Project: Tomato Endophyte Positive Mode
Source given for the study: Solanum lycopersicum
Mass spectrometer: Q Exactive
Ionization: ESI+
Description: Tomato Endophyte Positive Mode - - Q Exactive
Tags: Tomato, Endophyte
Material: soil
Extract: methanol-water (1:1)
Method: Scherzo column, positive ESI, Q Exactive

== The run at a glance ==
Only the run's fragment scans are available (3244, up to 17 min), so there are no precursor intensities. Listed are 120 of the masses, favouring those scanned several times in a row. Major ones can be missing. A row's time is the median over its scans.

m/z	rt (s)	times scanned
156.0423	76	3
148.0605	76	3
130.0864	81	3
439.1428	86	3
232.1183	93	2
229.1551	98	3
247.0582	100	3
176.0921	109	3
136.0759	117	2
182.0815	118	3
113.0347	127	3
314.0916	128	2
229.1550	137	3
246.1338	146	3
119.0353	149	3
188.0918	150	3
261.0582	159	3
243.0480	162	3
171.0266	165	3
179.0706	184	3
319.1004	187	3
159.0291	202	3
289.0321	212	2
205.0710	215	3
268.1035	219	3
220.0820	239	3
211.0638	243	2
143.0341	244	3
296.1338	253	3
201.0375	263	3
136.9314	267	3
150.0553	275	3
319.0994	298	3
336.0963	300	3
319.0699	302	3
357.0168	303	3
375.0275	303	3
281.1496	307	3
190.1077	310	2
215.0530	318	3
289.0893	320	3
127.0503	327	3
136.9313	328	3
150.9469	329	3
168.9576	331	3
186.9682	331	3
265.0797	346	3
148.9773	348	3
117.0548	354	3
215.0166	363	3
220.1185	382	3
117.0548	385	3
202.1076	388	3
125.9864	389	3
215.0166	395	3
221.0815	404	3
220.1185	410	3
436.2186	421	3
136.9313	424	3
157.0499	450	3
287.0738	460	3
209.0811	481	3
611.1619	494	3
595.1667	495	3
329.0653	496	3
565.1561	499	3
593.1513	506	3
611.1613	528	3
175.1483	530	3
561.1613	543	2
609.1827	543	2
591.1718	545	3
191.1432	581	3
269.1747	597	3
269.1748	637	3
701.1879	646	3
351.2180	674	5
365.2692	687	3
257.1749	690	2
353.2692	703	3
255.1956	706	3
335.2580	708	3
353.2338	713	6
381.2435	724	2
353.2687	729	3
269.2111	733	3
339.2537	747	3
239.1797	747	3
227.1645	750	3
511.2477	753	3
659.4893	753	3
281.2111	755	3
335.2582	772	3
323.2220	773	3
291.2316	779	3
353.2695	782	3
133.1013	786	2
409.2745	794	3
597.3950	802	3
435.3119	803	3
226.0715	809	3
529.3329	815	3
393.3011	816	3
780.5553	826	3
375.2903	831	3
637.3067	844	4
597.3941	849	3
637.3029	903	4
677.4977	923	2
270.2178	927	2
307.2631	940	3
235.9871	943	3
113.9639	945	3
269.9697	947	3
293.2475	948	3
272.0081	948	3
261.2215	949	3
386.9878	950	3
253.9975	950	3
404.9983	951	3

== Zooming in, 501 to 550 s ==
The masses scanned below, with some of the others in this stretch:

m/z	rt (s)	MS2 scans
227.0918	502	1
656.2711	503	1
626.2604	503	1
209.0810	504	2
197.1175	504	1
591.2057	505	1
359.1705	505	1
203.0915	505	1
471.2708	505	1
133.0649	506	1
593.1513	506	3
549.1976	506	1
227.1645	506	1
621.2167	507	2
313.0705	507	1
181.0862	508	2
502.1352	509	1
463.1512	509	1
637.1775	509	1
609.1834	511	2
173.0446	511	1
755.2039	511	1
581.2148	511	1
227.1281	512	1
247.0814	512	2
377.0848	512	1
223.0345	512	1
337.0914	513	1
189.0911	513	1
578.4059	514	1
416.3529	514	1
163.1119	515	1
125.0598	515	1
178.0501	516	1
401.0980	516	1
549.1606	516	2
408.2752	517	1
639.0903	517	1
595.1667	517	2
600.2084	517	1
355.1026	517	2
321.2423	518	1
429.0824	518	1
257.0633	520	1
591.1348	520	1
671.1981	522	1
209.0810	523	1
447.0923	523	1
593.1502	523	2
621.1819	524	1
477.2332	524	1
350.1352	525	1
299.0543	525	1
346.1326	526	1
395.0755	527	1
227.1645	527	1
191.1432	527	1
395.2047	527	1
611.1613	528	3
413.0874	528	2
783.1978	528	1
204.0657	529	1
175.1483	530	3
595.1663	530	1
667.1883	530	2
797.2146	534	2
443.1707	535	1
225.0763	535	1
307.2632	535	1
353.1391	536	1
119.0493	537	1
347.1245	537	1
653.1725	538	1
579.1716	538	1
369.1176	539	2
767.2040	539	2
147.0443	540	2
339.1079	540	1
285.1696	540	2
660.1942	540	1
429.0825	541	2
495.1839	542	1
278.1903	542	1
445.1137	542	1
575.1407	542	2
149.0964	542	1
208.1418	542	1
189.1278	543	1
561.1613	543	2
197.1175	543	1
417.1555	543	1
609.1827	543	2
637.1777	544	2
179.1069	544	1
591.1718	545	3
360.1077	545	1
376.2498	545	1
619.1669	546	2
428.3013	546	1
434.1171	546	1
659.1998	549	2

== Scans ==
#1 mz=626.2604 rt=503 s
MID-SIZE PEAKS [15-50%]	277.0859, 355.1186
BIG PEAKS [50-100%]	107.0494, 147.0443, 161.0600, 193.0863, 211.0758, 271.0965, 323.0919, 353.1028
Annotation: Candidate ion formulas, none certain: C33H40NO11+ 0.54. If C33H40NO11+: fragment formulas: 355.1186 C20H19O6+, 353.1028 C20H17O6+, 323.0919 C19H15O5+, 277.0859 C18H13O3+, 271.0965 C16H15O4+, 211.0758 C14H11O2+, 193.0863 C11H13O3+, 161.0600 C10H9O2+, 147.0443 C9H7O2+, 107.0494 C7H7O+.

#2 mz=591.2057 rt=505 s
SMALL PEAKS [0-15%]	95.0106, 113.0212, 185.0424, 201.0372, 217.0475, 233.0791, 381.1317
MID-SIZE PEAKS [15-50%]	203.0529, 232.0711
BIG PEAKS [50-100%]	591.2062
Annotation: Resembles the [M+Na]+ spectrum of a known compound (COc1ccc(C(OC2OC(CO)C(O)C(O)C2O)C(CO)Oc2ccc(C=CCO)cc2OC)cc1O, m/z 561.1942); the precursor differs by +CH2O. So [M+Na]+ of C27H36O13. The scaffold is a hypothesis.
Peak assignments:
  591.2062: precursor
  381.1317: C20H22NaO6+
  232.0711: C11H13NaO4+•
  203.0529: C6H12NaO6+
  201.0372: C6H10NaO6+
  185.0424: C6H10NaO5+
  113.0212: C3H6NaO3+

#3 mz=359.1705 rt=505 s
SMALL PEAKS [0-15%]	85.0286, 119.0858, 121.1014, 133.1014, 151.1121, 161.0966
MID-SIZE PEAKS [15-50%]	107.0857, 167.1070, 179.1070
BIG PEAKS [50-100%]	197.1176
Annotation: C17H27O8+; most likely C17H26O8 as [M+H]+. No structure assigned. (p = 0.99).
Peak assignments:
  197.1176: C11H17O3+
  179.1070: C11H15O2+
  167.1070: C10H15O2+
  161.0966: C11H13O+
  151.1121: C10H15O+
  133.1014: C10H13+
  121.1014: C9H13+
  107.0857: C8H11+
  85.0286: C4H5O2+

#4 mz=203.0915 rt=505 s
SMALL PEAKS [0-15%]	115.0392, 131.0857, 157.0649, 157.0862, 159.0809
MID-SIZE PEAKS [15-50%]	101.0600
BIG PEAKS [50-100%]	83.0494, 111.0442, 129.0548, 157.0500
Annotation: C9H15O5+; most likely C9H14O5 as [M+H]+. No structure assigned. (p = 0.92).
Peak assignments:
  157.0862: C8H13O3+ (loss of CH2O2)
  157.0500: C7H9O4+ (loss of C2H6O)
  129.0548: C6H9O3+ (loss of C3H6O2)
  115.0392: C5H7O3+ (loss of C4H8O2)
  111.0442: C6H7O2+ (loss of C3H8O3)
  101.0600: C5H9O2+
  83.0494: C5H7O+

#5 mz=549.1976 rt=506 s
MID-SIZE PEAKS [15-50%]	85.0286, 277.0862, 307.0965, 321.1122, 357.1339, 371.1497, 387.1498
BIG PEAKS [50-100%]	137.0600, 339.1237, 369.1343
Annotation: The ion is C27H33O12+. (p = 0.98).
Peak assignments:
  371.1497: C21H23O6+
  369.1343: C21H21O6+
  357.1339: C20H21O6+
  339.1237: C20H19O5+
  321.1122: C20H17O4+
  307.0965: C19H15O4+
  277.0862: C18H13O3+
  137.0600: C8H9O2+
  85.0286: C4H5O2+

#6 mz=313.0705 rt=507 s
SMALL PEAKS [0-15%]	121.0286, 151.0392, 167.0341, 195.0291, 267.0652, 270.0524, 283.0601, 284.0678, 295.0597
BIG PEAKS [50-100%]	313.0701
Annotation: The ion is C17H13O6+. (p = 0.99).
Peak assignments:
  313.0701: precursor
  295.0597: C17H11O5+ (loss of H2O)
  284.0678: C16H12O5+•
  283.0601: C16H11O5+ (loss of CH2O)
  270.0524: C15H10O5+•
  267.0652: C16H11O4+ (loss of CH2O2)
  195.0291: C9H7O5+
  167.0341: C8H7O4+
  151.0392: C8H7O3+
  121.0286: C7H5O2+

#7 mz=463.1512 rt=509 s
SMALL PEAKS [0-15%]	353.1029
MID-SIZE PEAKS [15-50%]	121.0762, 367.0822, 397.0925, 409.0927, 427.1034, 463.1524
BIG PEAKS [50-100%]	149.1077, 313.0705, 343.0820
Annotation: By mass alone: 149.1077 C9H13N2+, 121.0762 C7H9N2+.

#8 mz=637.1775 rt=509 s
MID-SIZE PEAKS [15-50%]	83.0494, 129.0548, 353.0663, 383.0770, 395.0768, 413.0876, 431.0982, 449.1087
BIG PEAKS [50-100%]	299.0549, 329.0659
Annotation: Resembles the [M+H]+ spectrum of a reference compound (O=c1cc(-c2ccc(O)c(O)c2)oc2c(C3OC(CO)C(O)C(O)C3OC3OC(CO)C(O)C(O)C3O)c(O)cc(O)c12, m/z 611.1607); the precursor differs by +C2H2. Likely C29H32O16, observed as [M+H]+. The scaffold is a hypothesis.
Peak assignments:
  449.1087: C21H21O11+
  431.0982: C21H19O10+
  413.0876: C21H17O9+
  395.0768: C21H15O8+
  383.0770: C20H15O8+
  353.0663: C19H13O7+
  329.0659: C17H13O7+
  299.0549: C16H11O6+

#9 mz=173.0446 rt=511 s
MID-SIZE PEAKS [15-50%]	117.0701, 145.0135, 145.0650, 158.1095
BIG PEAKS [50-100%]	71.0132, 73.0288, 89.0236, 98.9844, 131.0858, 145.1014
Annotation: Tentative composition C7H9O5+.

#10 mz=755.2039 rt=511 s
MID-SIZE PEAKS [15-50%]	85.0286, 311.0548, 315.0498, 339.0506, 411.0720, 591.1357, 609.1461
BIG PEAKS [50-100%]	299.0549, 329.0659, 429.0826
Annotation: C33H39O20+; most likely C33H38O20 as [M+H]+. No structure assigned. (p = 0.98).
Peak assignments:
  609.1461: C27H29O16+
  591.1357: C27H27O15+
  429.0826: C21H17O10+
  411.0720: C21H15O9+
  339.0506: C18H11O7+
  329.0659: C17H13O7+
  315.0498: C16H11O7+
  311.0548: C17H11O6+
  299.0549: C16H11O6+
  85.0286: C4H5O2+

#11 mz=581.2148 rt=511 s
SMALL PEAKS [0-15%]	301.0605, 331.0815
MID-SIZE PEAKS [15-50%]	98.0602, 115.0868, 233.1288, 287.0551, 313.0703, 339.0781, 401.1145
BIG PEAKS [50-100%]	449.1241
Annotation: Tentative composition C28H35O13+. What was isolated is the M+2 isotope of that ion.

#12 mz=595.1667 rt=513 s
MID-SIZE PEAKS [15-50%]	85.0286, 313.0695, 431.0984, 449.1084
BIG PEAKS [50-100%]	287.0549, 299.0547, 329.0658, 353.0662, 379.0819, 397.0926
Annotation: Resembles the [M+H]+ spectrum of isovitexin 2''-O-rhamnoside (CC1OC(OC2C(c3c(O)cc4oc(-c5ccc(O)cc5)cc(=O)c4c3O)OC(CO)C(O)C2O)C(O)C(O)C1O, m/z 579.1708); the precursor differs by +O. That gives C27H30O15 ([M+H]+). Treat the relationship as a lead only.
Peak assignments:
  449.1084: C21H21O11+
  431.0984: C21H19O10+
  397.0926: C21H17O8+
  353.0662: C19H13O7+
  329.0658: C17H13O7+
  299.0547: C16H11O6+
  287.0549: C15H11O6+
  85.0286: C4H5O2+

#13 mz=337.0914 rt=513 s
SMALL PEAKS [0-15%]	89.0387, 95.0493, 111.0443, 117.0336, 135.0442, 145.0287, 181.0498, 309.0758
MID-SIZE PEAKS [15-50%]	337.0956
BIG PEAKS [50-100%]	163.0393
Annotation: C16H17O8+; most likely C16H16O8 as [M+H]+. No structure assigned. (p = 0.80). Likely class: Cinnamic acids and derivatives.
Ranked candidates for C16H16O8 [M+H]+:
  Dactylifric acid, O=C(C=Cc1ccc(O)c(O)c1)OC1C=C(C(=O)O)CC(O)C1O, p=14%
  3-Caffeoylquinic acid lactone, O=C(C=Cc1ccc(O)c(O)c1)OC1CC2(O)CC(OC2=O)C1O, p=9%
  4-o-caffeoylshikimic acid, O=C(C=Cc1ccc(O)c(O)c1)OC1C(O)C=C(C(=O)O)CC1O, p=7%
  O=C(C=Cc1ccc(O)c(O)c1)OC12CC(O)C(O)C(C1)OC2=O, p=5%
  other, p=65%
Peak assignments:
  337.0956: precursor
  163.0393: C9H7O3+
  145.0287: C9H5O2+
  135.0442: C8H7O2+
  117.0336: C8H5O+
  95.0493: C6H7O+

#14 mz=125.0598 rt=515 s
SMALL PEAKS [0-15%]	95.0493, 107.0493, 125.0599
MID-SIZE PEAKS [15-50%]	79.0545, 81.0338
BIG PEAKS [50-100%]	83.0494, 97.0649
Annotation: The ion is C7H9O2+. (p = 1.00).
Peak assignments:
  125.0599: precursor
  107.0493: C7H7O+ (loss of H2O)
  97.0649: C6H9O+ (loss of CO)
  95.0493: C6H7O+ (loss of CH2O)
  83.0494: C5H7O+ (loss of C2H2O)
  81.0338: C5H5O+ (loss of C2H4O)
  79.0545: C6H7+ (loss of CH2O2)

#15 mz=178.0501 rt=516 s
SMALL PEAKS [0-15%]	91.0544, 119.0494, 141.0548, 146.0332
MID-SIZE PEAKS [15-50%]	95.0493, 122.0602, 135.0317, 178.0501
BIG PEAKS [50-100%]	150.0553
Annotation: C9H8NO3+; most likely C9H7NO3 as [M+H]+. No structure assigned. (p = 0.81).
Ranked candidates for C9H7NO3 [M+H]+:
  5-Methoxyisatin, COc1ccc2c(c1)C(=O)C(=O)N2, p=18%
  other, p=82%
Peak assignments:
  178.0501: precursor
  150.0553: C8H8NO2+ (loss of CO)
  135.0317: C7H5NO2+•
  122.0602: C7H8NO+ (loss of C2O2)
  95.0493: C6H7O+ (loss of C3HNO2)

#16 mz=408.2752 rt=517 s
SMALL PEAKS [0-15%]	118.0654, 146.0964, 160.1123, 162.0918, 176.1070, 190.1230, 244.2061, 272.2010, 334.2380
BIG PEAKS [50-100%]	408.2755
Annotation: The ion is C23H38NO5+. (p = 0.94).
Peak assignments:
  408.2755: precursor
  334.2380: C20H32NO3+ (loss of C3H6O2)
  272.2010: C18H26NO+
  244.2061: C17H26N+
  190.1230: C12H16NO+
  176.1070: C11H14NO+
  162.0918: C10H12NO+
  160.1123: C11H14N+
  146.0964: C10H12N+
  118.0654: C8H8N+

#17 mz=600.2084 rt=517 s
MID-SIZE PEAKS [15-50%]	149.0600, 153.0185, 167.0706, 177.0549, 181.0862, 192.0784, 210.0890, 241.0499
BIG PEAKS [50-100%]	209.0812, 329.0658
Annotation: C30H34NO12+; most likely C30H30O12 as [M+NH4]+. No structure assigned. (p = 0.91).
Ranked candidates for C30H30O12 [M+NH4]+:
  COc1cc(C(OC)C(COC(C)=O)Oc2c(OC)cc(-c3cc(=O)c4c(O)cc(O)cc4o3)cc2OC)ccc1O, p=11%
  other, p=89%
Peak assignments:
  329.0658: C17H13O7+
  241.0499: C14H9O4+
  210.0890: C11H14O4+•
  209.0812: C11H13O4+
  192.0784: C11H12O3+•
  181.0862: C10H13O3+
  177.0549: C10H9O3+
  167.0706: C9H11O3+
  153.0185: C7H5O4+
  149.0600: C9H9O2+

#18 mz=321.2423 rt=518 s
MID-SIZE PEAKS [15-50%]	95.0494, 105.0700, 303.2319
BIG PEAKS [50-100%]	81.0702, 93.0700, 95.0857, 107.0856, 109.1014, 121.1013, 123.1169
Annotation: [M+H]+ of C20H32O3. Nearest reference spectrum 6-Oxocativic acid, C1CC(C)(C)C2C(=O)C=C(C)C(CCC(C)CC(=O)O)C2(C)C1; the fit is partial, so an isomer is as likely. The isomer CC1=C(CCC(C)CC(=O)O)C2(C)CCCC(C)(C)C2C(=O)C1 fits about as well.
Peak assignments:
  303.2319: C20H31O2+ (loss of H2O)
  123.1169: C9H15+
  121.1013: C9H13+
  109.1014: C8H13+
  107.0856: C8H11+
  105.0700: C8H9+
  95.0857: C7H11+
  93.0700: C7H9+
  81.0702: C6H9+

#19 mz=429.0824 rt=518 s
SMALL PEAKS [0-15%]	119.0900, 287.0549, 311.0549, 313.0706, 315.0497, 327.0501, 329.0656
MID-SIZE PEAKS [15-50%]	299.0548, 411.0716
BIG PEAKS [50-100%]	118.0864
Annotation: The ion is C21H17O10+. This ion alone may not settle the call. Much of the strong signal is not assigned to this ion.

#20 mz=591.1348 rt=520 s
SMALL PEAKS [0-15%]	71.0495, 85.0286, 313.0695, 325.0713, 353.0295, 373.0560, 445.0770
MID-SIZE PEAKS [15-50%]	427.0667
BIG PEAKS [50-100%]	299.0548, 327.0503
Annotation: C27H27O15+; most likely C27H26O15 as [M+H]+. No structure assigned. (p = 0.94).
Peak assignments:
  445.0770: C21H17O11+
  427.0667: C21H15O10+
  373.0560: C18H13O9+
  327.0503: C17H11O7+
  325.0713: C18H13O6+
  299.0548: C16H11O6+
  85.0286: C4H5O2+
  71.0495: C4H7O+

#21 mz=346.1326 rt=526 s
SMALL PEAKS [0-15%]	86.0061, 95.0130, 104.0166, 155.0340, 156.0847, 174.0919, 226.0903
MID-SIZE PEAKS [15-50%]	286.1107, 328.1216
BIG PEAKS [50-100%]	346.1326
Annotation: Tentative composition C15H24NO6S+. (p = 0.82).
Peak assignments:
  346.1326: precursor
  328.1216: C15H22NO5S+ (loss of H2O)
  286.1107: C13H20NO4S+ (loss of C2H4O2)
  226.0903: C11H16NO2S+
  174.0919: C11H12NO+
  156.0847: C8H14NS+
  155.0340: C7H7O4+
  104.0166: C3H6NOS+
  95.0130: C5H3O2+
  86.0061: C3H4NS+

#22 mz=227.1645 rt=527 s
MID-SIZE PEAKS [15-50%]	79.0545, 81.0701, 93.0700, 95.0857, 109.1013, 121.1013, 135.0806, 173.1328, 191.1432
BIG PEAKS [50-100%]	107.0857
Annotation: The ion is C13H23O3+. (p = 1.00).
Peak assignments:
  191.1432: C13H19O+ (loss of 2 H2O)
  173.1328: C13H17+ (loss of 3 H2O)
  121.1013: C9H13+
  109.1013: C8H13+
  107.0857: C8H11+
  95.0857: C7H11+
  93.0700: C7H9+
  81.0701: C6H9+
  79.0545: C6H7+

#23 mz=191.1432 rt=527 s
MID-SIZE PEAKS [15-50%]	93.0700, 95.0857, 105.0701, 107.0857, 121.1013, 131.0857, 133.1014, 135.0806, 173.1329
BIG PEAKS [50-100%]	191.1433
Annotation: The ion is C13H19O+. (p = 1.00).
Peak assignments:
  191.1433: precursor
  173.1329: C13H17+ (loss of H2O)
  135.0806: C9H11O+ (loss of C4H8)
  133.1014: C10H13+ (loss of C3H6O)
  131.0857: C10H11+ (loss of C3H8O)
  121.1013: C9H13+ (loss of C4H6O)
  107.0857: C8H11+ (loss of C5H8O)
  105.0701: C8H9+ (loss of C5H10O)
  95.0857: C7H11+ (loss of C6H8O)
  93.0700: C7H9+ (loss of C6H10O)

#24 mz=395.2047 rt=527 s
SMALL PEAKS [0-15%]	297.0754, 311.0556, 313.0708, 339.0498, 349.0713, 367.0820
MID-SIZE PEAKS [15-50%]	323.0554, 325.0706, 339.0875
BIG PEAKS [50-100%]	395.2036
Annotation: The ion is C19H32NaO7+. This ion alone may not settle the call.

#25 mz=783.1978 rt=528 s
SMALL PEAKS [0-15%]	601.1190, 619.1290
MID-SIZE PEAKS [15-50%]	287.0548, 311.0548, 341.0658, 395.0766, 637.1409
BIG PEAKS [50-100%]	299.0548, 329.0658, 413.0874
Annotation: C34H39O21+; most likely C34H38O21 as [M+H]+. No structure assigned. (p = 0.85).
Peak assignments:
  637.1409: C28H29O17+
  619.1290: C28H27O16+
  601.1190: C28H25O15+
  413.0874: C21H17O9+
  395.0766: C21H15O8+
  341.0658: C18H13O7+
  329.0658: C17H13O7+
  311.0548: C17H11O6+
  299.0548: C16H11O6+
  287.0548: C15H11O6+

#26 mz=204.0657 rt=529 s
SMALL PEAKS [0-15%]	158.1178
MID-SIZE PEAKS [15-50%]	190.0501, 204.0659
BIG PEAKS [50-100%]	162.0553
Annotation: C11H10NO3+; most likely C11H9NO3 as [M+H]+. No structure assigned. (p = 0.98).
Ranked candidates for C11H9NO3 [M+H]+:
  methyl 4-oxo-1H-quinoline-2-carboxylate, COC(=O)c1cc(=O)c2ccccc2[nH]1, p=25%
  other, p=75%
Peak assignments:
  204.0659: precursor
  190.0501: C10H8NO3+ (loss of CH2)
  162.0553: C9H8NO2+ (loss of C2H2O)

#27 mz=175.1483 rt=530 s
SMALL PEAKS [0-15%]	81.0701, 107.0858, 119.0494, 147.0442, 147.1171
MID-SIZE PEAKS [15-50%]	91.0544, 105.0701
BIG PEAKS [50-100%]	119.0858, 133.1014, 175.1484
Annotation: The ion is C13H19+. (p = 1.00).
Ranked candidates for C13H20O [M+H-H2O]+:
  2,5,5-trimethyl-1,3,6,7-tetrahydronaphthalen-2-ol, CC1(O)CC=C2C(=CCCC2(C)C)C1, p=12%
  CC1=CC2=CC(O)CC(C)(C)C2CC1 (in silico), p=3%
  other, p=85%
Peak assignments:
  175.1484: precursor
  147.1171: C11H15+ (loss of C2H4)
  133.1014: C10H13+ (loss of C3H6)
  119.0858: C9H11+ (loss of C4H8)
  107.0858: C8H11+ (loss of C5H8)
  105.0701: C8H9+ (loss of C5H10)
  91.0544: C7H7+ (loss of C6H12)
  81.0701: C6H9+ (loss of C7H10)

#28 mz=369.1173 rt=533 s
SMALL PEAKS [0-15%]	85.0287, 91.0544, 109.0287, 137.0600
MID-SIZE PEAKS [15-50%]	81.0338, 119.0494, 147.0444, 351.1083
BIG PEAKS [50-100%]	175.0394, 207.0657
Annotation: The ion is C17H21O9+. (p = 1.00). Likely class: Cinnamic acids and derivatives.
Peak assignments:
  351.1083: C17H19O8+ (loss of H2O)
  207.0657: C11H11O4+
  175.0394: C10H7O3+
  147.0444: C9H7O2+
  137.0600: C8H9O2+
  119.0494: C8H7O+
  109.0287: C6H5O2+
  91.0544: C7H7+
  85.0287: C4H5O2+
  81.0338: C5H5O+

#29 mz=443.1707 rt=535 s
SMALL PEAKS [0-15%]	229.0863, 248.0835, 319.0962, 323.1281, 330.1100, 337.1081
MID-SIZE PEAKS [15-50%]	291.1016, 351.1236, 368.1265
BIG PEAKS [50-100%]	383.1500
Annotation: C24H27O8+; most likely C24H26O8 as [M+H]+. No structure assigned. (p = 0.71).
Peak assignments:
  383.1500: C22H23O6+ (loss of C2H4O2)
  368.1265: C21H20O6+•
  351.1236: C21H19O5+ (loss of C3H8O3)
  337.1081: C20H17O5+
  330.1100: C18H18O6+•
  323.1281: C20H19O4+
  291.1016: C19H15O3+
  248.0835: C17H12O2+•
  229.0863: C14H13O3+

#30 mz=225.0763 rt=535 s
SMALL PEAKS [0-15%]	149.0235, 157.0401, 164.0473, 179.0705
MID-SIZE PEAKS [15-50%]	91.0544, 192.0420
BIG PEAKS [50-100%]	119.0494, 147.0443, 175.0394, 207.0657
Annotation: Sinapic acid, C11H12O5, [M+H]+, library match (level 2). SMILES COc1cc(C=CC(=O)O)cc(OC)c1O.
Peak assignments:
  207.0657: C11H11O4+ (loss of H2O)
  192.0420: C10H8O4+•
  179.0705: C10H11O3+ (loss of CH2O2)
  175.0394: C10H7O3+
  149.0235: C8H5O3+ (loss of C3H8O2)
  147.0443: C9H7O2+ coumaroyl acylium
  119.0494: C8H7O+
  91.0544: C7H7+ benzyl/tropylium

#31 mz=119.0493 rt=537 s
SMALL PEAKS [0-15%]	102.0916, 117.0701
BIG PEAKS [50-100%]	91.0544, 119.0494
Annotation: The ion is C8H7O+. (p = 1.00).
Peak assignments:
  119.0494: precursor
  91.0544: C7H7+ (loss of CO)

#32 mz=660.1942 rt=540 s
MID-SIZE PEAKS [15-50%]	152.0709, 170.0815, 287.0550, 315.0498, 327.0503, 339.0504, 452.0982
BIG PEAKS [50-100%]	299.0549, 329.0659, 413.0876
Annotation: Tentative composition C31H34NO15+. This ion alone may not settle the call. (p = 0.85).
Peak assignments:
  452.0982: C23H18NO9+
  413.0876: C21H17O9+
  339.0504: C18H11O7+
  329.0659: C17H13O7+
  327.0503: C17H11O7+
  315.0498: C16H11O7+
  299.0549: C16H11O6+
  287.0550: C15H11O6+
  170.0815: C8H12NO3+
  152.0709: C8H10NO2+

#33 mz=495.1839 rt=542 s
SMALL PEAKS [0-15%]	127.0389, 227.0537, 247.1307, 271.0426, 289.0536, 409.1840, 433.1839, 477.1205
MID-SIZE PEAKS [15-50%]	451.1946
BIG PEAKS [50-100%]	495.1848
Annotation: C22H32NaO11+; most likely C22H32O11 as [M+Na]+. No structure assigned. (p = 0.92).
Peak assignments:
  495.1848: precursor
  451.1946: C21H32NaO9+ (loss of CO2)
  433.1839: C21H30NaO8+ (loss of CH2O3)
  409.1840: C19H30NaO8+ (loss of C3H2O3)
  289.0536: C9H14NaO9+
  271.0426: C9H12NaO8+
  247.1307: C13H20NaO3+
  227.0537: C8H12NaO6+
  127.0389: C6H7O3+

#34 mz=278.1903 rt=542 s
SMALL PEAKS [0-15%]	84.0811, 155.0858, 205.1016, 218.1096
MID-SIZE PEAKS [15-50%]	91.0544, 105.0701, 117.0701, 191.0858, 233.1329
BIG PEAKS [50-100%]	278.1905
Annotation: Putatively Amitriptyline (C20H23N, [M+H]+): CN(C)CCC=C1c2ccccc2CCc2ccccc21.
Peak assignments:
  278.1905: precursor
  233.1329: C18H17+ (loss of C2H7N)
  218.1096: C17H14+•
  205.1016: C16H13+ (*C=C1c2ccccc2CCc2ccccc21)
  191.0858: C15H11+ (loss of C5H13N)
  155.0858: C12H11+
  117.0701: C9H9+
  105.0701: C8H9+
  91.0544: C7H7+ benzyl/tropylium
  84.0811: C5H10N+

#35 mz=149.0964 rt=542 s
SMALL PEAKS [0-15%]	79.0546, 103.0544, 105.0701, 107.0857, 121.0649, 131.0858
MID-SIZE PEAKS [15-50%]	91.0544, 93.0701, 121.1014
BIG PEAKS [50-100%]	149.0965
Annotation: The ion is C10H13O+. (p = 1.00).
Peak assignments:
  149.0965: precursor
  131.0858: C10H11+ (loss of H2O)
  121.1014: C9H13+ (loss of CO)
  121.0649: C8H9O+ (loss of C2H4)
  107.0857: C8H11+ (loss of C2H2O)
  105.0701: C8H9+ (loss of C2H4O)
  103.0544: C8H7+ (loss of C2H6O)
  93.0701: C7H9+ (loss of C3H4O)
  91.0544: C7H7+ (loss of C3H6O)
  79.0546: C6H7+ (loss of C4H6O)

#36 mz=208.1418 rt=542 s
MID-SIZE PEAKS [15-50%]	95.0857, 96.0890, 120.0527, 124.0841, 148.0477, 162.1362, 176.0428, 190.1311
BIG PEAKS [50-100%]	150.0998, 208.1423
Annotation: Tentative composition C13H19O2+. What was isolated is the M+1 isotope of that ion.

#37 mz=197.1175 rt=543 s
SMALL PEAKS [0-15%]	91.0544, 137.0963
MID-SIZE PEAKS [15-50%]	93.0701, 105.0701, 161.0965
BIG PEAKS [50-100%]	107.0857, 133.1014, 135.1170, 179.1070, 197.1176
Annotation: [M+H]+ of Loliolide (C11H16O3); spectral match. CC1(C)CC(O)CC2(C)OC(=O)C=C12.
Peak assignments:
  197.1176: precursor
  179.1070: C11H15O2+ (loss of H2O)
  161.0965: C11H13O+ (loss of 2 H2O)
  137.0963: C9H13O+ (loss of C2H4O2)
  135.1170: C10H15+ (loss of CH2O3)
  133.1014: C10H13+ (loss of CH2O2 + H2O)
  107.0857: C8H11+ (loss of C3H6O3)
  105.0701: C8H9+ (loss of C3H8O3)
  93.0701: C7H9+
  91.0544: C7H7+

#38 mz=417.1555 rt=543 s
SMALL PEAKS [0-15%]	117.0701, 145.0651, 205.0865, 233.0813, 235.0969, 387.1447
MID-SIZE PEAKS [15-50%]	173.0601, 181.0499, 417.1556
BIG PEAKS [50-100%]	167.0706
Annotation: The ion is C22H25O8+. (p = 0.99).
Ranked candidates for C22H26O9 [M+H-H2O]+:
  Ciwujiatone, COc1cc(C(=O)C2COC(c3cc(OC)c(O)c(OC)c3)C2CO)cc(OC)c1O, p=22%
  other, p=78%
Peak assignments:
  417.1556: precursor
  387.1447: C21H23O7+ (loss of CH2O)
  233.0813: C13H13O4+
  181.0499: C9H9O4+
  173.0601: C11H9O2+
  167.0706: C9H11O3+
  145.0651: C10H9O+
  117.0701: C9H9+

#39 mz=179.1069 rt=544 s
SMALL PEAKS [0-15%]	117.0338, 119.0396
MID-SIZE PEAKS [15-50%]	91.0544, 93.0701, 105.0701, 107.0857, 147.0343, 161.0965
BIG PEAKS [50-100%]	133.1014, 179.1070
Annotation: Appears at about the same time as scan 37, and the two masses fit one molecule, C11H16O3, as [M+H]+ there and [M+H-H2O]+ here. That would make the ion C11H15O2+.
Peak assignments:
  179.1070: precursor
  161.0965: C11H13O+ (loss of H2O)
  133.1014: C10H13+ (loss of CH2O2)
  117.0338: C8H5O+
  107.0857: C8H11+ (loss of C3H4O2)
  105.0701: C8H9+ (loss of C3H6O2)
  93.0701: C7H9+ (loss of C4H6O2)
  91.0544: C7H7+ (loss of C4H8O2)

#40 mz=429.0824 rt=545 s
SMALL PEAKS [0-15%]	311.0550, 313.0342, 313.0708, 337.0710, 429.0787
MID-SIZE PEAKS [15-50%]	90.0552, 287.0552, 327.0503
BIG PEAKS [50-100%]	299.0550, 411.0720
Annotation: The ion is C21H17O10+. (p = 1.00).
Peak assignments:
  429.0787: precursor
  411.0720: C21H15O9+ (loss of H2O)
  337.0710: C19H13O6+ (loss of C2H4O4)
  327.0503: C17H11O7+
  313.0708: C17H13O6+
  313.0342: C16H9O7+
  311.0550: C17H11O6+
  299.0550: C16H11O6+
  287.0552: C15H11O6+

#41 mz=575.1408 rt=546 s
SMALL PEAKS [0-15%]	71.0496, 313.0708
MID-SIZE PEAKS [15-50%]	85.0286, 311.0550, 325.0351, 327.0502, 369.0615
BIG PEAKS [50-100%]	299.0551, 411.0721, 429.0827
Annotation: C27H27O14+; most likely C27H26O14 as [M+H]+. No structure assigned. (p = 0.98).
Peak assignments:
  429.0827: C21H17O10+
  411.0721: C21H15O9+
  369.0615: C19H13O8+
  327.0502: C17H11O7+
  325.0351: C17H9O7+
  313.0708: C17H13O6+
  311.0550: C17H11O6+
  299.0551: C16H11O6+
  85.0286: C4H5O2+
  71.0496: C4H7O+

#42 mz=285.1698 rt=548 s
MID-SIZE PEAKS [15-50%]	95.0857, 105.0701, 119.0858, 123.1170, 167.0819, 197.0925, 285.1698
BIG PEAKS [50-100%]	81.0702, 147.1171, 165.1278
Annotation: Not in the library, but it fragments like FA 12:2;O2 offset by +56.0262 = +C3H4O. That gives C15H24O5 ([M+H]+). Treat the relationship as a lead only.
Peak assignments:
  285.1698: precursor
  165.1278: C11H17O+
  147.1171: C11H15+
  123.1170: C9H15+
  119.0858: C9H11+
  105.0701: C8H9+
  95.0857: C7H11+
  81.0702: C6H9+

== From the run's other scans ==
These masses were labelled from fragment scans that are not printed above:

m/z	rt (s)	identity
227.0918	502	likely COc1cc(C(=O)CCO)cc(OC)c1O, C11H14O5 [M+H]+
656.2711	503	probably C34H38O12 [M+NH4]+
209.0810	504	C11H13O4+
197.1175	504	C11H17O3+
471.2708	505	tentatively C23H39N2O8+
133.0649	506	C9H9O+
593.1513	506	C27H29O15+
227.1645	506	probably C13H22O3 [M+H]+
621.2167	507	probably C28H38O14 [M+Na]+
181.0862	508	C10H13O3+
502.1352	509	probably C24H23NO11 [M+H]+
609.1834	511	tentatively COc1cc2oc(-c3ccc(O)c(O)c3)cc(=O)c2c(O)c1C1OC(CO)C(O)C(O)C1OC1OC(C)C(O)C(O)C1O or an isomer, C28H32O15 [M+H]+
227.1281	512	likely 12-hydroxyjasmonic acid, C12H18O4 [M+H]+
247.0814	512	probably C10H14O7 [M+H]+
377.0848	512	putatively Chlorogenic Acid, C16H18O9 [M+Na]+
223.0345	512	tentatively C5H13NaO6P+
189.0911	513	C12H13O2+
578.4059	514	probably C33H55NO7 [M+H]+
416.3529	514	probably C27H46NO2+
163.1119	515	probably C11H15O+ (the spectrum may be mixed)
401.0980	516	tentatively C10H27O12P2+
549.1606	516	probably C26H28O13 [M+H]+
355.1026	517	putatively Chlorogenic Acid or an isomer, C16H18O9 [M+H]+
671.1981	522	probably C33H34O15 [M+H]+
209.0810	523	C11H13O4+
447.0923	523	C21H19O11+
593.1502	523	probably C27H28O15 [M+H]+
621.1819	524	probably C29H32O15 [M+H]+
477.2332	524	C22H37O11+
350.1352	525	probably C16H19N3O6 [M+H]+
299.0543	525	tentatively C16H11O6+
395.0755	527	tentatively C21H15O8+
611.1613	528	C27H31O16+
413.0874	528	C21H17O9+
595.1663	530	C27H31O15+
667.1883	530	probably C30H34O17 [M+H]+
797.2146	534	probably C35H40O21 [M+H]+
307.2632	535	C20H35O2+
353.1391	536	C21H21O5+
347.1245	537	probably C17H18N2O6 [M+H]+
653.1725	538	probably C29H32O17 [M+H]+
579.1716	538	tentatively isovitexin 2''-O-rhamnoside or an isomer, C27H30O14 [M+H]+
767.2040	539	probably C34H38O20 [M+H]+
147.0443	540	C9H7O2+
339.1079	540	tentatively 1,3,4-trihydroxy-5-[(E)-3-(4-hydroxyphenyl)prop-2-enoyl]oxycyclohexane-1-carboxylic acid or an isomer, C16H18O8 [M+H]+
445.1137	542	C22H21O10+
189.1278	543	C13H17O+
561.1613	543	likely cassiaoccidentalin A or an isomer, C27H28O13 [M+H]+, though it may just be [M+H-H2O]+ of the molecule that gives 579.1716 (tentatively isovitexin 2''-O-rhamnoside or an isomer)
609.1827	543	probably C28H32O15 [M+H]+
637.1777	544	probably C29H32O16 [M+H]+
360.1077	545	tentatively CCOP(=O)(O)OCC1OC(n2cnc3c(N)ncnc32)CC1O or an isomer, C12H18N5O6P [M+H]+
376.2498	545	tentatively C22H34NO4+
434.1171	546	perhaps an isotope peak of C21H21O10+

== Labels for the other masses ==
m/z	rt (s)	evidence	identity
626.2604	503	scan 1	unknown
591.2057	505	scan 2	probably C27H36O13 [M+Na]+
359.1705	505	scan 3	probably C17H26O8 [M+H]+
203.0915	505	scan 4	probably C9H14O5 [M+H]+
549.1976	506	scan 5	C27H33O12+
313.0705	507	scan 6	C17H13O6+
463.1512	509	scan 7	unknown
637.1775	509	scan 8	probably C29H32O16 [M+H]+
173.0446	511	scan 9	tentatively C7H9O5+
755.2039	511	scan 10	probably C33H38O20 [M+H]+
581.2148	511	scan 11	perhaps an isotope peak of C28H35O13+
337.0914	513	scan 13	probably C16H16O8 [M+H]+
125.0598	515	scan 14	C7H9O2+
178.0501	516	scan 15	probably C9H7NO3 [M+H]+
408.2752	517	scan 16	C23H38NO5+
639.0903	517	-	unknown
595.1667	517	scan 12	probably C27H30O15 [M+H]+
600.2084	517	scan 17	probably C30H30O12 [M+NH4]+
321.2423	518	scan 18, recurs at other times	tentatively 6-Oxocativic acid or an isomer, C20H32O3 [M+H]+ (perhaps background, or a peak's tail)
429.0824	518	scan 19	probably C21H17O10+ (the spectrum may be mixed)
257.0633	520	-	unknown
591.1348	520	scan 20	probably C27H26O15 [M+H]+
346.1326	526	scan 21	tentatively C15H24NO6S+
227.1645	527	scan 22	C13H23O3+
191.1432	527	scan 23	C13H19O+
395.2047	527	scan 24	probably C19H32NaO7+
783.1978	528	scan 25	probably C34H38O21 [M+H]+
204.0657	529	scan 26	probably C11H9NO3 [M+H]+
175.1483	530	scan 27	C13H19+
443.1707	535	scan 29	probably C24H26O8 [M+H]+
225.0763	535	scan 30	putatively Sinapic acid, C11H12O5 [M+H]+
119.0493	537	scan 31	C8H7O+
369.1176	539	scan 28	C17H21O9+
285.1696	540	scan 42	probably C15H24O5 [M+H]+
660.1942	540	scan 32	tentatively C31H34NO15+
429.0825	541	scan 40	C21H17O10+
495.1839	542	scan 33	probably C22H32O11 [M+Na]+
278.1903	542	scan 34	putatively Amitriptyline, C20H23N [M+H]+
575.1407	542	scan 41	probably C27H26O14 [M+H]+
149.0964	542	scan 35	C10H13O+
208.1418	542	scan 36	perhaps an isotope peak of C13H19O2+
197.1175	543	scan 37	putatively Loliolide, C11H16O3 [M+H]+
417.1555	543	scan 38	C22H25O8+
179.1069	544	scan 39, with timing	probably [M+H-H2O]+ of the molecule that gives 197.1175 (putatively Loliolide)
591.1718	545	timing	probably [M+H-H2O]+ of the molecule that gives 609.1827 (C28H32O15)
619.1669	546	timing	probably [M+H-H2O]+ of the molecule that gives 637.1777 (C29H32O16)
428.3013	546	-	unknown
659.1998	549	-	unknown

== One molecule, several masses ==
- At 543 s, 2 masses probably come from one molecule, putatively Loliolide (C11H16O3): 197.1175 [M+H]+ and 179.1069 [M+H-H2O]+.
- At 543 s, 2 masses probably come from one molecule, C28H32O15: 609.1827 [M+H]+ and 591.1718 [M+H-H2O]+.
- At 544 s, 2 masses probably come from one molecule, C29H32O16: 637.1777 [M+H]+ and 619.1669 [M+H-H2O]+.